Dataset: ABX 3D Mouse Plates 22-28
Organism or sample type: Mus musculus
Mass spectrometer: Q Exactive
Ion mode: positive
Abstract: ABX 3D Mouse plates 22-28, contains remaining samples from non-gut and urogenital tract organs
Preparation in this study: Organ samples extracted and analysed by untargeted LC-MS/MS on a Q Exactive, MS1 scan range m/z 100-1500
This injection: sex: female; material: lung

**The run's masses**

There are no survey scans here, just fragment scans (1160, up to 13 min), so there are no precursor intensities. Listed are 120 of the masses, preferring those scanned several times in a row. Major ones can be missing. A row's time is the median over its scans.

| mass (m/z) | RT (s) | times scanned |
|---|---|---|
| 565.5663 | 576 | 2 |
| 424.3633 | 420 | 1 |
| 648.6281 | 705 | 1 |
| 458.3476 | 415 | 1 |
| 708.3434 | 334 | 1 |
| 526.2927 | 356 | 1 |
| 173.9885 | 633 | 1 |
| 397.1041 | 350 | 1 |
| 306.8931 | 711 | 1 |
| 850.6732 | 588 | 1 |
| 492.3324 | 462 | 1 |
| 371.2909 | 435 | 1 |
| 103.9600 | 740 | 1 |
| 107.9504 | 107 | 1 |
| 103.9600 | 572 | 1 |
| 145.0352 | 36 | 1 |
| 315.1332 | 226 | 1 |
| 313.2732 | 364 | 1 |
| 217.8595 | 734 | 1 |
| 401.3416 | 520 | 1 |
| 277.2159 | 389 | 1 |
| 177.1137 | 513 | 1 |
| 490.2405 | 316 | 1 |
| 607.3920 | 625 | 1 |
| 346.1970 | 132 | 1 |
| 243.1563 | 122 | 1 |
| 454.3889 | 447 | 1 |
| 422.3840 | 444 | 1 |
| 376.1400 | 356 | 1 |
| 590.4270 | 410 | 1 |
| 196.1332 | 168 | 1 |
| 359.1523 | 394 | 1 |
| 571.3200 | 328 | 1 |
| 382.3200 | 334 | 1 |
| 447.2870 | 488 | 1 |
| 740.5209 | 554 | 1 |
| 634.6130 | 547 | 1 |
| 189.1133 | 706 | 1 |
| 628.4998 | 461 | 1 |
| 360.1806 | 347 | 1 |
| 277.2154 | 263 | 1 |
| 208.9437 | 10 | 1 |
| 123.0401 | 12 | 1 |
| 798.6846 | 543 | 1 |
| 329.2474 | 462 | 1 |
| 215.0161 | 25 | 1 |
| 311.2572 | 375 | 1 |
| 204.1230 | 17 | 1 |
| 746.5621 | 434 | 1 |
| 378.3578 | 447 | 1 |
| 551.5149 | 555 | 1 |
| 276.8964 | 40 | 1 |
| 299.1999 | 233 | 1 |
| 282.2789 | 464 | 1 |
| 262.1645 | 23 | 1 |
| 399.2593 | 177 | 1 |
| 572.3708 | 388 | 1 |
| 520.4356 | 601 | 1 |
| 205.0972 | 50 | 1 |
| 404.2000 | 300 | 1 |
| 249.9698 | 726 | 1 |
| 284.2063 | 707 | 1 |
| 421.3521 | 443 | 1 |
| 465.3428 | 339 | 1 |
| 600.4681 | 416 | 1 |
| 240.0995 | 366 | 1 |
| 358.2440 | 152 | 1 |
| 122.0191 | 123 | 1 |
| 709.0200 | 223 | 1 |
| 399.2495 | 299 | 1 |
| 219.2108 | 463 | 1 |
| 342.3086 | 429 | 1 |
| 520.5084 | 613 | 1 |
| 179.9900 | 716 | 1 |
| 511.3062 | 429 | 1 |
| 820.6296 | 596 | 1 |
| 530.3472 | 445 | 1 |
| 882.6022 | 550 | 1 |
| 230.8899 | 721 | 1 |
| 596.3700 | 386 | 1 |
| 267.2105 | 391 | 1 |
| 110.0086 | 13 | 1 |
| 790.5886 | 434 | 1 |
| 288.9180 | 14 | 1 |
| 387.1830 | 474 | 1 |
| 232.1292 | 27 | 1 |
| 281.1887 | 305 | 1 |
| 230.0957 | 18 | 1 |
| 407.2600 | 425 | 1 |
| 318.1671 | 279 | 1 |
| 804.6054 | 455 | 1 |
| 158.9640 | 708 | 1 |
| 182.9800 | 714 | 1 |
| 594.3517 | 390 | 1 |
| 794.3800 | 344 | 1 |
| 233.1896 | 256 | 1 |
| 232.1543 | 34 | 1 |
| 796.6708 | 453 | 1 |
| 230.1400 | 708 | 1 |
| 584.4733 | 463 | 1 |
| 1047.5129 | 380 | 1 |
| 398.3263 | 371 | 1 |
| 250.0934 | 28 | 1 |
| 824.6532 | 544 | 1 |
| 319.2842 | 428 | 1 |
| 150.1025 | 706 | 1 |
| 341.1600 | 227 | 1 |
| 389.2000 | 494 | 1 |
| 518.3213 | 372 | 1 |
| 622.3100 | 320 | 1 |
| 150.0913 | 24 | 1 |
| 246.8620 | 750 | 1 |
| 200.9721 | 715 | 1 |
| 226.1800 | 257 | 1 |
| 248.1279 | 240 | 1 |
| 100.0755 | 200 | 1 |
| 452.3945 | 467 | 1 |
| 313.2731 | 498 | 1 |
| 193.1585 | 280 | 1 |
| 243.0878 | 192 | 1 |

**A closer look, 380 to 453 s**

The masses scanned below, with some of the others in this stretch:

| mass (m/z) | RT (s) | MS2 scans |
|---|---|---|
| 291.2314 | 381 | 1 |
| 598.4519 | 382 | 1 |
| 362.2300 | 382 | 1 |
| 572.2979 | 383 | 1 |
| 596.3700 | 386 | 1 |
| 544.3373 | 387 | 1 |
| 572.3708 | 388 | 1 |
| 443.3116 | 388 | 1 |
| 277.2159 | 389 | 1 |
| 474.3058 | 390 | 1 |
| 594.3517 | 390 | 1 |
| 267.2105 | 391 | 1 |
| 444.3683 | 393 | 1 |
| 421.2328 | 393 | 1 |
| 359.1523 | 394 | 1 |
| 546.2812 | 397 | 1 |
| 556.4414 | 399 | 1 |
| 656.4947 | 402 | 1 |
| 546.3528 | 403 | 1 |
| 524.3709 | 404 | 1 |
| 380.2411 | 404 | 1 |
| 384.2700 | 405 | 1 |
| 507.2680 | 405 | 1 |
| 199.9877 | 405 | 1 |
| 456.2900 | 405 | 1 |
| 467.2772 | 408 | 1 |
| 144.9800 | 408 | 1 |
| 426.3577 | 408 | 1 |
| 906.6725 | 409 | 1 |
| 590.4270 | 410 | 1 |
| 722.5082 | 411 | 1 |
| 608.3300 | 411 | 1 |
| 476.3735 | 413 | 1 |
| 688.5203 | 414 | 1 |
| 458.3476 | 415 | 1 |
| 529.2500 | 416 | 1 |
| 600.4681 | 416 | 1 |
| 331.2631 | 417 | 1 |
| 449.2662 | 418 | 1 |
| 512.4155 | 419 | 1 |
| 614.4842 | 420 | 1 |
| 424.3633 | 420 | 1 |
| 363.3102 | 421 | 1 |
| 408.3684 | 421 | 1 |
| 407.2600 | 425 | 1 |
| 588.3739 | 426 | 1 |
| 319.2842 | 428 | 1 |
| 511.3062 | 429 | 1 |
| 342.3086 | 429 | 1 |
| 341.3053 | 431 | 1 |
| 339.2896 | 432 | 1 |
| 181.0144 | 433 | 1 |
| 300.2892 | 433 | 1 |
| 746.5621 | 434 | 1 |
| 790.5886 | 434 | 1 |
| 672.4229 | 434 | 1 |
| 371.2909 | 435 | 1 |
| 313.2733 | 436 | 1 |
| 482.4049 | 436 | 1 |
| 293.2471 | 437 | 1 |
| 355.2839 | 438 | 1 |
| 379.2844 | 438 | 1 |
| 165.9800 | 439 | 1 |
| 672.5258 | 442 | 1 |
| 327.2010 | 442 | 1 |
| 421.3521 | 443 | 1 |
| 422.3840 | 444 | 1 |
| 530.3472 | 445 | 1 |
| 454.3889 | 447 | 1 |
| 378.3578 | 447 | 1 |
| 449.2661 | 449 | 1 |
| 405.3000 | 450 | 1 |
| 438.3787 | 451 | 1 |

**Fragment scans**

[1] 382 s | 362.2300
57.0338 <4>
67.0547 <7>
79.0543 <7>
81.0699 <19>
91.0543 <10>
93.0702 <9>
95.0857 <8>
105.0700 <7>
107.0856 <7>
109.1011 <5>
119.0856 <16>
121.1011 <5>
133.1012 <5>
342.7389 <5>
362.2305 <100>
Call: Small ions: 133.1012 C10H13+, 121.1011 C9H13+, 119.0856 C9H11+, 109.1011 C8H13+, 107.0856 C8H11+, 105.0700 C8H9+, 95.0857 C7H11+, 93.0702 C7H9+, 91.0543 C7H7+, 81.0699 C6H9+, 79.0543 C6H7+, 67.0547 C5H7+, 57.0338 C3H5O+. Ranked ion formulas (unconfirmed): C19H33NNaO4+, score 0.19.

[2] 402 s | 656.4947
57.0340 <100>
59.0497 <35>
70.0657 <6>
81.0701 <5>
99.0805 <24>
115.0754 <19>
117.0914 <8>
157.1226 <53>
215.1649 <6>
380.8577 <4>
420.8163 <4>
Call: Likely formula C33H66O11 ([M+NH4]+, ion C33H70NO11+). (p = 0.96). Class: Organooxygen compounds.
Candidates for C33H66O11 [M+NH4]+, with the chance of each:
- C=CCOCC(C)OCC(C)OCC(C)OCC(C)OCC(C)OCC(C)OCC(C)OCC(C)OCC(C)OCC(C)O (in silico): 0.10
- C=CCOC(C)COC(C)COC(C)COC(C)COC(C)COC(C)COC(C)COC(C)COC(C)COC(C)CO (in silico): 0.08
- CCC(C)(C)C(=O)OCC(C)OCC(C)OCC(C)OCC(C)OCC(C)OCC(C)OCC(C)OCC(C)OCC(C)O: 0.03
- C=CCOCCCOCCCOCCCOCCCOCCCOCCCOCCCOCCCOCCCOCC(C)O: 0.03
- not listed: 0.76
Assigned peaks:
- m/z 215.1649 C12H23O3+
- m/z 157.1226 C9H17O2+
- m/z 117.0914 C6H13O2+
- m/z 115.0754 C6H11O2+
- m/z 99.0805 C6H11O+
- m/z 81.0701 C6H9+
- m/z 59.0497 C3H7O+
- m/z 57.0340 C3H5O+

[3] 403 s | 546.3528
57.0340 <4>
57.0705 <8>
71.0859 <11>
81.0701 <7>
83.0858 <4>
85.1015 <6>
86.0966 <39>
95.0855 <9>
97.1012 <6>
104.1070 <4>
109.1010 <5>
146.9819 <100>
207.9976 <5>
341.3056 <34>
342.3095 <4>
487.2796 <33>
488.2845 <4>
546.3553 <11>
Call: Likely formula C26H54NO7P ([M+Na]+, ion C26H54NNaO7P+). (p = 0.99). Class: Glycerophospholipids.
Assigned peaks:
- m/z 546.3553 precursor
- m/z 487.2796 C23H45NaO7P+ (loss of C3H9N)
- m/z 341.3056 C21H41O3+
- m/z 207.9976 C3H8NNaO6P+
- m/z 146.9819 C2H5NaO4P+
- m/z 109.1010 C8H13+
- m/z 104.1070 C5H14NO+
- m/z 97.1012 C7H13+
- m/z 95.0855 C7H11+
- m/z 86.0966 C5H12N+
- m/z 85.1015 C6H13+
- m/z 83.0858 C6H11+
- m/z 81.0701 C6H9+
- m/z 71.0859 C5H11+
- m/z 57.0705 C4H9+
- m/z 57.0340 C3H5O+

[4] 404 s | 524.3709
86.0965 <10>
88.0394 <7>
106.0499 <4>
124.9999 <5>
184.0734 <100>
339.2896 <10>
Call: Appears at about the same time as scan 3, and the two masses fit one molecule, C26H54NO7P, as [M+Na]+ there and [M+H]+ here. That would make the ion C26H55NO7P+.
Assigned peaks:
- m/z 339.2896 C21H39O3+
- m/z 184.0734 C5H15NO4P+
- m/z 124.9999 C2H6O4P+
- m/z 106.0499 C3H8NO3+
- m/z 88.0394 C3H6NO2+
- m/z 86.0965 C5H12N+

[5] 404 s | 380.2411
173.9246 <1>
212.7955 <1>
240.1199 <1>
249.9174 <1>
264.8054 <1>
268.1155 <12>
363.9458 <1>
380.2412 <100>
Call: Best ion formula, uncertain: C19H35NNaO5+. (p = 0.50).
Assigned peaks:
- m/z 380.2412 precursor
- m/z 268.1155 C11H19NNaO5+
- m/z 240.1199 C10H19NNaO4+

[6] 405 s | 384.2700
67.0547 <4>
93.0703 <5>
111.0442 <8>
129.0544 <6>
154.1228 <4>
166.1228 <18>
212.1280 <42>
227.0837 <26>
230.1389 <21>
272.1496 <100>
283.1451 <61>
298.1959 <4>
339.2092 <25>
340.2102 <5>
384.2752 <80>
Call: Small ions: 166.1228 C10H16NO+, 129.0544 C6H9O3+, 111.0442 C6H7O2+, 93.0703 C7H9+.

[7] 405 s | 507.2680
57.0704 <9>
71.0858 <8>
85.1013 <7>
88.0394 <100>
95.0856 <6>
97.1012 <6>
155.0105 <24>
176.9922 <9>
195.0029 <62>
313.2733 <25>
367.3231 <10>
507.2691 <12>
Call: Best ion formula, uncertain: C22H45NaO9P+. (p = 0.62).
Assigned peaks:
- m/z 507.2691 precursor
- m/z 313.2733 C19H37O3+
- m/z 195.0029 C3H9NaO6P+
- m/z 176.9922 C3H7NaO5P+
- m/z 97.1012 C7H13+
- m/z 95.0856 C7H11+
- m/z 85.1013 C6H13+
- m/z 71.0858 C5H11+
- m/z 57.0704 C4H9+

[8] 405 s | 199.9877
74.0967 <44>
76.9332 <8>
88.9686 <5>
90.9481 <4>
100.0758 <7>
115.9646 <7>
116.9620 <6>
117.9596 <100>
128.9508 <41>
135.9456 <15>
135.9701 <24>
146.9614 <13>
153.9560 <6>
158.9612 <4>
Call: Likely inorganic or metal-containing ion. (p = 0.80)

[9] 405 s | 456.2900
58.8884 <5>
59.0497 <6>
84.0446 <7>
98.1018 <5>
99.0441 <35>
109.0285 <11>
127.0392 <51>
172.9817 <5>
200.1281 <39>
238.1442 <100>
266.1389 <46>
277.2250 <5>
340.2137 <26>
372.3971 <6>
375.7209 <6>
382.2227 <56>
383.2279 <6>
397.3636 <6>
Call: Small ions: 127.0392 C6H7O3+, 109.0285 C6H5O2+, 99.0441 C5H7O2+, 84.0446 C4H6NO+, 59.0497 C3H7O+.

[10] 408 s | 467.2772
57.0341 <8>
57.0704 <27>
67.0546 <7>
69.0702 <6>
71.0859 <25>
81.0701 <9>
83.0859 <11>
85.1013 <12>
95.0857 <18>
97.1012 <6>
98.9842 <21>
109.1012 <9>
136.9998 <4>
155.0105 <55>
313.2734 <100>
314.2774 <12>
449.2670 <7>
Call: Best ion formula, uncertain: C22H44O8P+. (p = 0.68). Class: Glycerophospholipids.
Assigned peaks:
- m/z 449.2670 C22H42O7P+ (loss of H2O)
- m/z 313.2734 C19H37O3+
- m/z 155.0105 C3H8O5P+
- m/z 136.9998 C3H6O4P+
- m/z 109.1012 C8H13+
- m/z 98.9842 H4O4P+
- m/z 97.1012 C7H13+
- m/z 95.0857 C7H11+
- m/z 85.1013 C6H13+
- m/z 83.0859 C6H11+
- m/z 81.0701 C6H9+
- m/z 71.0859 C5H11+
- m/z 69.0702 C5H9+
- m/z 67.0546 C5H7+
- m/z 57.0704 C4H9+
- m/z 57.0341 C3H5O+

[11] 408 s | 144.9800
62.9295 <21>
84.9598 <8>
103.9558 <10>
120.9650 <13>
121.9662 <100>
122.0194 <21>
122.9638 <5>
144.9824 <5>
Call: Likely inorganic or metal-containing ion. (p = 0.80)

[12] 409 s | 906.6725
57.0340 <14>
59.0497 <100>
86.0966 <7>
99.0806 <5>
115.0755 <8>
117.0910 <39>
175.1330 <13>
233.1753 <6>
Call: [M+NH4]+ of C45H92O16, probably CC(O)COC(C)COC(C)COC(C)COC(C)COC(C)COC(C)COC(C)COC(C)COC(C)COC(C)COC(C)COC(C)COC(C)COC(C)CO. (p = 0.77). Class: Organooxygen compounds.
Candidates for C45H92O16 [M+NH4]+, with the chance of each:
- CC(O)COC(C)COC(C)COC(C)COC(C)COC(C)COC(C)COC(C)COC(C)COC(C)COC(C)COC(C)COC(C)COC(C)COC(C)CO: 0.77
- not listed: 0.23
Assigned peaks:
- m/z 233.1753 C12H25O4+
- m/z 175.1330 C9H19O3+
- m/z 117.0910 C6H13O2+
- m/z 115.0755 C6H11O2+
- m/z 99.0806 C6H11O+
- m/z 59.0497 C3H7O+
- m/z 57.0340 C3H5O+

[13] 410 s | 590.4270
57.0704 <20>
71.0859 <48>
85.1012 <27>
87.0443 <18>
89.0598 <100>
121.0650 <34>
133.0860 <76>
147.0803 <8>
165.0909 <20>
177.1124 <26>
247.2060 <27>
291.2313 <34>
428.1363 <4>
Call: Likely formula C31H56O9 ([M+NH4]+, ion C31H60NO9+). (p = 0.98). Class: Phenol ethers.
Candidates for C31H56O9 [M+NH4]+, with the chance of each:
- CCCCCCCCCc1ccc(OCCOCCOCCOCCOCCOCCOCCOCCO)cc1: 0.42
- CCCCCCC(C)(C)c1ccc(OCCOCCOCCOCCOCCOCCOCCOCCO)cc1: 0.07
- CCC(C)CCC(CC)c1ccc(OCCOCCOCCOCCOCCOCCOCCOCCO)cc1: 0.03
- not listed: 0.48
Assigned peaks:
- m/z 291.2313 C19H31O2+
- m/z 247.2060 C17H27O+
- m/z 165.0909 C10H13O2+
- m/z 147.0803 C10H11O+
- m/z 121.0650 C8H9O+
- m/z 87.0443 C4H7O2+
- m/z 85.1012 C6H13+
- m/z 71.0859 C5H11+
- m/z 57.0704 C4H9+

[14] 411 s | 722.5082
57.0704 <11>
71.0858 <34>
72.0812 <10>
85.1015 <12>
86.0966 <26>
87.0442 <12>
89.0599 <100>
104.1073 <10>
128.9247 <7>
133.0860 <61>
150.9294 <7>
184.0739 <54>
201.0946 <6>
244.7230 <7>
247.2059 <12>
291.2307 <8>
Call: Precursor ion composition C41H73NO7P+; no structure assigned.
Assigned peaks:
- m/z 247.2059 C17H27O+
- m/z 184.0739 C5H15NO4P+
- m/z 104.1073 C5H14NO+
- m/z 87.0442 C4H7O2+
- m/z 86.0966 C5H12N+
- m/z 85.1015 C6H13+
- m/z 72.0812 C4H10N+
- m/z 71.0858 C5H11+
- m/z 57.0704 C4H9+

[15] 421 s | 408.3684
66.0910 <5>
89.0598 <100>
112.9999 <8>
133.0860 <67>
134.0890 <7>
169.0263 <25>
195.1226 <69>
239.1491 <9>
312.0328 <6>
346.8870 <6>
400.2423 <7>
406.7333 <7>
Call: [M+NH4]+ of C22H46O5; a weak lead is 2-[2-[2-(2-tetradecoxyethoxy)ethoxy]ethoxy]ethanol, CCCCCCCCCCCCCCOCCOCCOCCOCCO or something close to it. (p = 0.61). Class: Organooxygen compounds.
Assigned peaks:
- m/z 195.1226 C8H19O5+

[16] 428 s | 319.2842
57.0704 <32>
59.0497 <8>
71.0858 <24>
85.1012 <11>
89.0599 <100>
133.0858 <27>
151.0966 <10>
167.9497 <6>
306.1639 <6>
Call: Level 2: Triethylene Glycol Monododecyl Ether | C18H38O4 | [M+H]+ | CCCCCCCCCCCCOCCOCCOCCO Chain isomers are possible.
Assigned peaks:
- m/z 151.0966 C6H15O4+
- m/z 85.1012 C6H13+
- m/z 71.0858 C5H11+
- m/z 57.0704 C4H9+

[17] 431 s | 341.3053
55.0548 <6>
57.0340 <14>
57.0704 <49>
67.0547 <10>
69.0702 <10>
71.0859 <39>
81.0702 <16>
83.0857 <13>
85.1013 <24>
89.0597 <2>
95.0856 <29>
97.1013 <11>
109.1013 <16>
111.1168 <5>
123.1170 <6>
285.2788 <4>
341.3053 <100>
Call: Composition C21H41O3+; not identified further. (p = 1.00). Class: Glycerolipids.
Assigned peaks:
- m/z 341.3053 precursor
- m/z 285.2788 C18H37O2+ (loss of C3H4O)
- m/z 123.1170 C9H15+
- m/z 111.1168 C8H15+
- m/z 109.1013 C8H13+
- m/z 97.1013 C7H13+
- m/z 95.0856 C7H11+
- m/z 85.1013 C6H13+
- m/z 83.0857 C6H11+
- m/z 81.0702 C6H9+
- m/z 71.0859 C5H11+
- m/z 69.0702 C5H9+
- m/z 67.0547 C5H7+
- m/z 57.0704 C4H9+
- m/z 57.0340 C3H5O+
- m/z 55.0548 C4H7+

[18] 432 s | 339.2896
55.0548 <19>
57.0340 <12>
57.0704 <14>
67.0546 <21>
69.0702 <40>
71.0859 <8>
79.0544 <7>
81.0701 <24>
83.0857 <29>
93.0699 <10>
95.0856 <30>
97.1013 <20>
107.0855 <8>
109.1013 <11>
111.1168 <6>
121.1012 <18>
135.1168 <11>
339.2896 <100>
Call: Composition C21H39O3+; not identified further. (p = 1.00). Class: Glycerolipids.
Assigned peaks:
- m/z 339.2896 precursor
- m/z 135.1168 C10H15+
- m/z 121.1012 C9H13+
- m/z 111.1168 C8H15+
- m/z 109.1013 C8H13+
- m/z 107.0855 C8H11+
- m/z 97.1013 C7H13+
- m/z 95.0856 C7H11+
- m/z 93.0699 C7H9+
- m/z 83.0857 C6H11+
- m/z 81.0701 C6H9+
- m/z 79.0544 C6H7+
- m/z 71.0859 C5H11+
- m/z 69.0702 C5H9+
- m/z 67.0546 C5H7+
- m/z 57.0704 C4H9+
- m/z 57.0340 C3H5O+
- m/z 55.0548 C4H7+

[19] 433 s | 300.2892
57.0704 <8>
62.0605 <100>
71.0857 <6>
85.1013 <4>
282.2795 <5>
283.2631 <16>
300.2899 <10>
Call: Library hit: Palmitoylethanolamide; C18H37NO2; [M+H]+; CCCCCCCCCCCCCCCC(=O)NCCO. Lipid shorthand: NAE 16:0. Chain isomers are possible.
Assigned peaks:
- m/z 300.2899 precursor
- m/z 283.2631 C18H35O2+ (loss of NH3)
- m/z 282.2795 C18H36NO+ (loss of H2O)
- m/z 85.1013 C6H13+
- m/z 71.0857 C5H11+
- m/z 62.0605 C2H8NO+
- m/z 57.0704 C4H9+

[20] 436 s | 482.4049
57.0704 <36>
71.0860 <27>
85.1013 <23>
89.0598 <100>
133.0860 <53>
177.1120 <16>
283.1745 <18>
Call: Likely formula C25H52O7 ([M+NH4]+, ion C25H56NO7+). (p = 0.99).
Assigned peaks:
- m/z 283.1745 C12H27O7+
- m/z 85.1013 C6H13+
- m/z 71.0860 C5H11+
- m/z 57.0704 C4H9+

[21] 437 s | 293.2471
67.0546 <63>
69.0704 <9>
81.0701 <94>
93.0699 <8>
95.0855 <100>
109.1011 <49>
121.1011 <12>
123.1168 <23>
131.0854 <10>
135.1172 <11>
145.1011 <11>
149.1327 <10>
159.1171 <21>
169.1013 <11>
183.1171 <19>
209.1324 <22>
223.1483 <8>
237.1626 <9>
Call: Composition C19H33O2+; not identified further. (p = 1.00).
Assigned peaks:
- m/z 159.1171 C12H15+
- m/z 149.1327 C11H17+
- m/z 145.1011 C11H13+
- m/z 135.1172 C10H15+
- m/z 131.0854 C10H11+
- m/z 123.1168 C9H15+
- m/z 121.1011 C9H13+
- m/z 109.1011 C8H13+
- m/z 95.0855 C7H11+
- m/z 93.0699 C7H9+
- m/z 81.0701 C6H9+
- m/z 69.0704 C5H9+
- m/z 67.0546 C5H7+

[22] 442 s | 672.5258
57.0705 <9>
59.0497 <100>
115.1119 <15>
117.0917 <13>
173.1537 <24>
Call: Likely formula C34H70O11 ([M+NH4]+, ion C34H74NO11+). (p = 0.97). Class: Organooxygen compounds.
Candidates for C34H70O11 [M+NH4]+, with the chance of each:
- CCCCOC(C)COC(C)COC(C)COC(C)COC(C)COC(C)COC(C)COC(C)COC(C)COC(C)CO: 0.20
- CCCCOCC(C)OCC(C)OCC(C)OCC(C)OCC(C)OCC(C)OCC(C)OCC(C)OCC(C)OCC(C)O (in silico): 0.18
- not listed: 0.62
Assigned peaks:
- m/z 173.1537 C10H21O2+
- m/z 117.0917 C6H13O2+
- m/z 115.1119 C7H15O+
- m/z 59.0497 C3H7O+
- m/z 57.0705 C4H9+

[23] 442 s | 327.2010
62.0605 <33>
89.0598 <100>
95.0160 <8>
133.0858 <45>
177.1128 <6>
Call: C14H30O8, seen as [M+H]+; assigned to heptaethylene glycol, OCCOCCOCCOCCOCCOCCOCCO. (p = 0.98). Class: Organooxygen compounds.
Candidates for C14H30O8 [M+H]+, with the chance of each:
- heptaethylene glycol, OCCOCCOCCOCCOCCOCCOCCO: 0.98
- not listed: 0.02
Assigned peaks:
- m/z 177.1128 C8H17O4+ (piece *CCOCCOCCOCCO)
- m/z 133.0858 C6H13O3+ (piece *CCOCCOCCO)
- m/z 89.0598 C4H9O2+ (piece *CCOCCO)

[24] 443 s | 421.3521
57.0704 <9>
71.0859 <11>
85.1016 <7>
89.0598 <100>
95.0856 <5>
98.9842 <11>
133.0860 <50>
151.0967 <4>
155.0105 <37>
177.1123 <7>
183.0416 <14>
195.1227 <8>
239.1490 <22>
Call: Likely formula C23H48O6 ([M+H]+, ion C23H49O6+). (p = 0.95). Class: Organooxygen compounds.
Candidates for C23H48O6 [M+H]+, with the chance of each:
- 2-[2-[2-[2-(2-tridecoxyethoxy)ethoxy]ethoxy]ethoxy]ethanol, CCCCCCCCCCCCCOCCOCCOCCOCCOCCO: 0.12
- CCCCCCCCCCCC(C)OCCOCCOCCOCCOCCO (in silico): 0.03
- not listed: 0.85
Assigned peaks:
- m/z 239.1490 C10H23O6+
- m/z 195.1227 C8H19O5+
- m/z 151.0967 C6H15O4+
- m/z 95.0856 C7H11+
- m/z 85.1016 C6H13+
- m/z 71.0859 C5H11+
- m/z 57.0704 C4H9+

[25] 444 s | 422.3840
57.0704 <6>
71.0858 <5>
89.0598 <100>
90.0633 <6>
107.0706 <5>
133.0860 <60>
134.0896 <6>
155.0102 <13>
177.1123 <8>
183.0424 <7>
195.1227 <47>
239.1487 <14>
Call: Likely formula C23H48O5 ([M+NH4]+, ion C23H52NO5+). (p = 0.90).
Candidates for C23H48O5 [M+NH4]+, with the chance of each:
- 2-[2-[2-(2-pentadecoxyethoxy)ethoxy]ethoxy]ethanol, CCCCCCCCCCCCCCCOCCOCCOCCOCCO: 0.48
- not listed: 0.52
Assigned peaks:
- m/z 195.1227 C8H19O5+
- m/z 107.0706 C4H11O3+
- m/z 71.0858 C5H11+
- m/z 57.0704 C4H9+

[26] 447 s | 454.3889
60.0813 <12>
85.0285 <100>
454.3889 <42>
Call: Composition C27H52NO4+; not identified further. (p = 1.00). Class: Fatty Acyls.
Assigned peaks:
- m/z 454.3889 precursor
- m/z 85.0285 C4H5O2+
- m/z 60.0813 C3H10N+

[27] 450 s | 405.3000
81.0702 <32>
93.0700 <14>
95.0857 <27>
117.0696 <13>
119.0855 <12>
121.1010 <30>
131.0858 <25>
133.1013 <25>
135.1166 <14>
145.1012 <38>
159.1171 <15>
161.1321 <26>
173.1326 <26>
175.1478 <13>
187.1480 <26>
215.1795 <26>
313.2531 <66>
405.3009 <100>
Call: Composition C25H41O4+; not identified further. (p = 1.00). Class: Glycerolipids.
Assigned peaks:
- m/z 405.3009 precursor
- m/z 313.2531 C22H33O+ (loss of C3H8O3)
- m/z 215.1795 C16H23+
- m/z 187.1480 C14H19+
- m/z 175.1478 C13H19+
- m/z 173.1326 C13H17+
- m/z 161.1321 C12H17+
- m/z 159.1171 C12H15+
- m/z 145.1012 C11H13+
- m/z 135.1166 C10H15+
- m/z 133.1013 C10H13+
- m/z 131.0858 C10H11+
- m/z 121.1010 C9H13+
- m/z 119.0855 C9H11+
- m/z 117.0696 C9H9+
- m/z 95.0857 C7H11+
- m/z 93.0700 C7H9+
- m/z 81.0702 C6H9+

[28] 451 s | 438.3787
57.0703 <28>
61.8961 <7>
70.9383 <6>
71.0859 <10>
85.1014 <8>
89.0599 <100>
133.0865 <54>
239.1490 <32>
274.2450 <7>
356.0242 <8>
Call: Likely formula C23H48O6 ([M+NH4]+, ion C23H52NO6+). (p = 0.95). Class: Organooxygen compounds.
Assigned peaks:
- m/z 239.1490 C10H23O6+
- m/z 85.1014 C6H13+
- m/z 71.0859 C5H11+
- m/z 57.0703 C4H9+

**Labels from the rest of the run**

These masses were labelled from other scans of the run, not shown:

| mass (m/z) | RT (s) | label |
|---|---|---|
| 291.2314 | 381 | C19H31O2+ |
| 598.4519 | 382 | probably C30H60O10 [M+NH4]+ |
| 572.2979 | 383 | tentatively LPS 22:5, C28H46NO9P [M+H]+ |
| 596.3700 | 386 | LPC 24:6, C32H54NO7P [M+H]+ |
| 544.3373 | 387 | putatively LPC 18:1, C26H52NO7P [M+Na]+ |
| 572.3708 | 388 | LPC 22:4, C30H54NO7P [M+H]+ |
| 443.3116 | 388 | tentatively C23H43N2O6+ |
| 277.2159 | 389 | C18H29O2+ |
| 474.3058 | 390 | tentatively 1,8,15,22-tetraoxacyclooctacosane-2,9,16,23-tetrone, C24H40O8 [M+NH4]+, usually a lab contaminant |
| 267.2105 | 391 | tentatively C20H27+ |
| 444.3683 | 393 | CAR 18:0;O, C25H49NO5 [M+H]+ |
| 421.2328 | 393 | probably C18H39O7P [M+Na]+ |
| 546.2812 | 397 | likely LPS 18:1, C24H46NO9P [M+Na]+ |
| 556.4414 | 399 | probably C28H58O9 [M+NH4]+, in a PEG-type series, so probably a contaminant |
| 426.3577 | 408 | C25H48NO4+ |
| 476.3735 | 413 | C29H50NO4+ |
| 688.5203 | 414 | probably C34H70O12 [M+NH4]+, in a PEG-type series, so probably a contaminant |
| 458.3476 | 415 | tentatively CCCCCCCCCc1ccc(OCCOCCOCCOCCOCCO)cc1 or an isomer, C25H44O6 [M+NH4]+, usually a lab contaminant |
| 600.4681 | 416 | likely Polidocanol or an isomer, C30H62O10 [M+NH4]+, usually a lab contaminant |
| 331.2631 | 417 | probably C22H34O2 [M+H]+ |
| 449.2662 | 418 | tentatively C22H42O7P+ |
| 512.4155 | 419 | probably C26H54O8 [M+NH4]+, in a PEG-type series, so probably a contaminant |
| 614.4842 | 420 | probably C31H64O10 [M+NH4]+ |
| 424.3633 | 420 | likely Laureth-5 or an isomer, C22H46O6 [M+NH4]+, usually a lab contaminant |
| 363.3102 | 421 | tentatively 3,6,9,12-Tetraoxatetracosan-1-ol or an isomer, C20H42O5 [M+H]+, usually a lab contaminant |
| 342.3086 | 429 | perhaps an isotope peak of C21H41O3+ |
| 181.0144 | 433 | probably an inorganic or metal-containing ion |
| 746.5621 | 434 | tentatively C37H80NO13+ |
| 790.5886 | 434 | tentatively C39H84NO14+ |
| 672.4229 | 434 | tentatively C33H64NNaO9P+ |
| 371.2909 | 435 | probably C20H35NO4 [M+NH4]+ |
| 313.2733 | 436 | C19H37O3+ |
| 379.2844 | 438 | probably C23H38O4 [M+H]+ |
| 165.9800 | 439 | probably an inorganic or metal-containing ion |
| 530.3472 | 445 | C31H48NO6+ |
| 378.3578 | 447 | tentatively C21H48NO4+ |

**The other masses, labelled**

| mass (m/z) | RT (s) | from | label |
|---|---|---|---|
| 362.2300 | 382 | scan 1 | unlabelled |
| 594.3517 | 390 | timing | probably [M+Na]+ of the molecule that gives 572.3708 (LPC 22:4) |
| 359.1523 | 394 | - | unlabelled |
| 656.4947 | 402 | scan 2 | probably C33H66O11 [M+NH4]+ |
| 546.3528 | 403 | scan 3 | probably C26H54NO7P [M+Na]+ |
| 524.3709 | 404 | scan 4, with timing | probably [M+H]+ of the molecule that gives 546.3528 (C26H54NO7P) |
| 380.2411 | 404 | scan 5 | tentatively C19H35NNaO5+ |
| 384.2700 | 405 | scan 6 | unlabelled |
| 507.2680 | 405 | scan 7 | tentatively C22H45NaO9P+ |
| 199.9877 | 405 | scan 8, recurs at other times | probably an inorganic or metal-containing ion (perhaps background, or a peak's tail) |
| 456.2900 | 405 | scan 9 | unlabelled |
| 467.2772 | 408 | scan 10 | tentatively C22H44O8P+ |
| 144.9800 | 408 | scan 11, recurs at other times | probably an inorganic or metal-containing ion (perhaps background, or a peak's tail) |
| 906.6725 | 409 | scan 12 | likely CC(O)COC(C)COC(C)COC(C)COC(C)COC(C)COC(C)COC(C)COC(C)COC(C)COC(C)COC(C)COC(C)COC(C)COC(C)CO, C45H92O16 [M+NH4]+, usually a lab contaminant |
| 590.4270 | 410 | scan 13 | probably C31H56O9 [M+NH4]+ |
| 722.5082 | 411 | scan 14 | C41H73NO7P+ |
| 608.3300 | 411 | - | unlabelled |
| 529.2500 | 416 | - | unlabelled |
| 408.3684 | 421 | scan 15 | tentatively 2-[2-[2-(2-tetradecoxyethoxy)ethoxy]ethoxy]ethanol or an isomer, C22H46O5 [M+NH4]+, usually a lab contaminant |
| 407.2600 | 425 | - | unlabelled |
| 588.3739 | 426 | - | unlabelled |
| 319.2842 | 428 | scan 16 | putatively Triethylene Glycol Monododecyl Ether or an isomer, C18H38O4 [M+H]+, usually a lab contaminant |
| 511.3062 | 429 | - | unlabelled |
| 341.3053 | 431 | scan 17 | C21H41O3+ |
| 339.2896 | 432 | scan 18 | C21H39O3+ |
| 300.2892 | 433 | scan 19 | putatively Palmitoylethanolamide or an isomer, C18H37NO2 [M+H]+ |
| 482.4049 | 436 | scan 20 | probably C25H52O7 [M+NH4]+ |
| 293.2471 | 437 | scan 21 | C19H33O2+ |
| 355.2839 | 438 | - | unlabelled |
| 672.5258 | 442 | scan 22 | probably C34H70O11 [M+NH4]+, in a PEG-type series, so probably a contaminant |
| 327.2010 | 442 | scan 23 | heptaethylene glycol, C14H30O8 [M+H]+, usually a lab contaminant |
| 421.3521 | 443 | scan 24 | probably C23H48O6 [M+H]+ |
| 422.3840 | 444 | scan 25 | probably C23H48O5 [M+NH4]+ |
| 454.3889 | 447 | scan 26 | C27H52NO4+ |
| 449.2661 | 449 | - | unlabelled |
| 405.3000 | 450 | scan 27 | C25H41O4+ |
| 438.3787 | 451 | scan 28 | probably C23H48O6 [M+NH4]+ |

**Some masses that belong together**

- At 388 s, 2 masses probably come from one molecule, LPC 22:4 (C30H54NO7P): 572.3708 [M+H]+ and 594.3517 [M+Na]+.
- At 403 s, 2 masses probably come from one molecule, C26H54NO7P: 546.3528 [M+Na]+ and 524.3709 [M+H]+.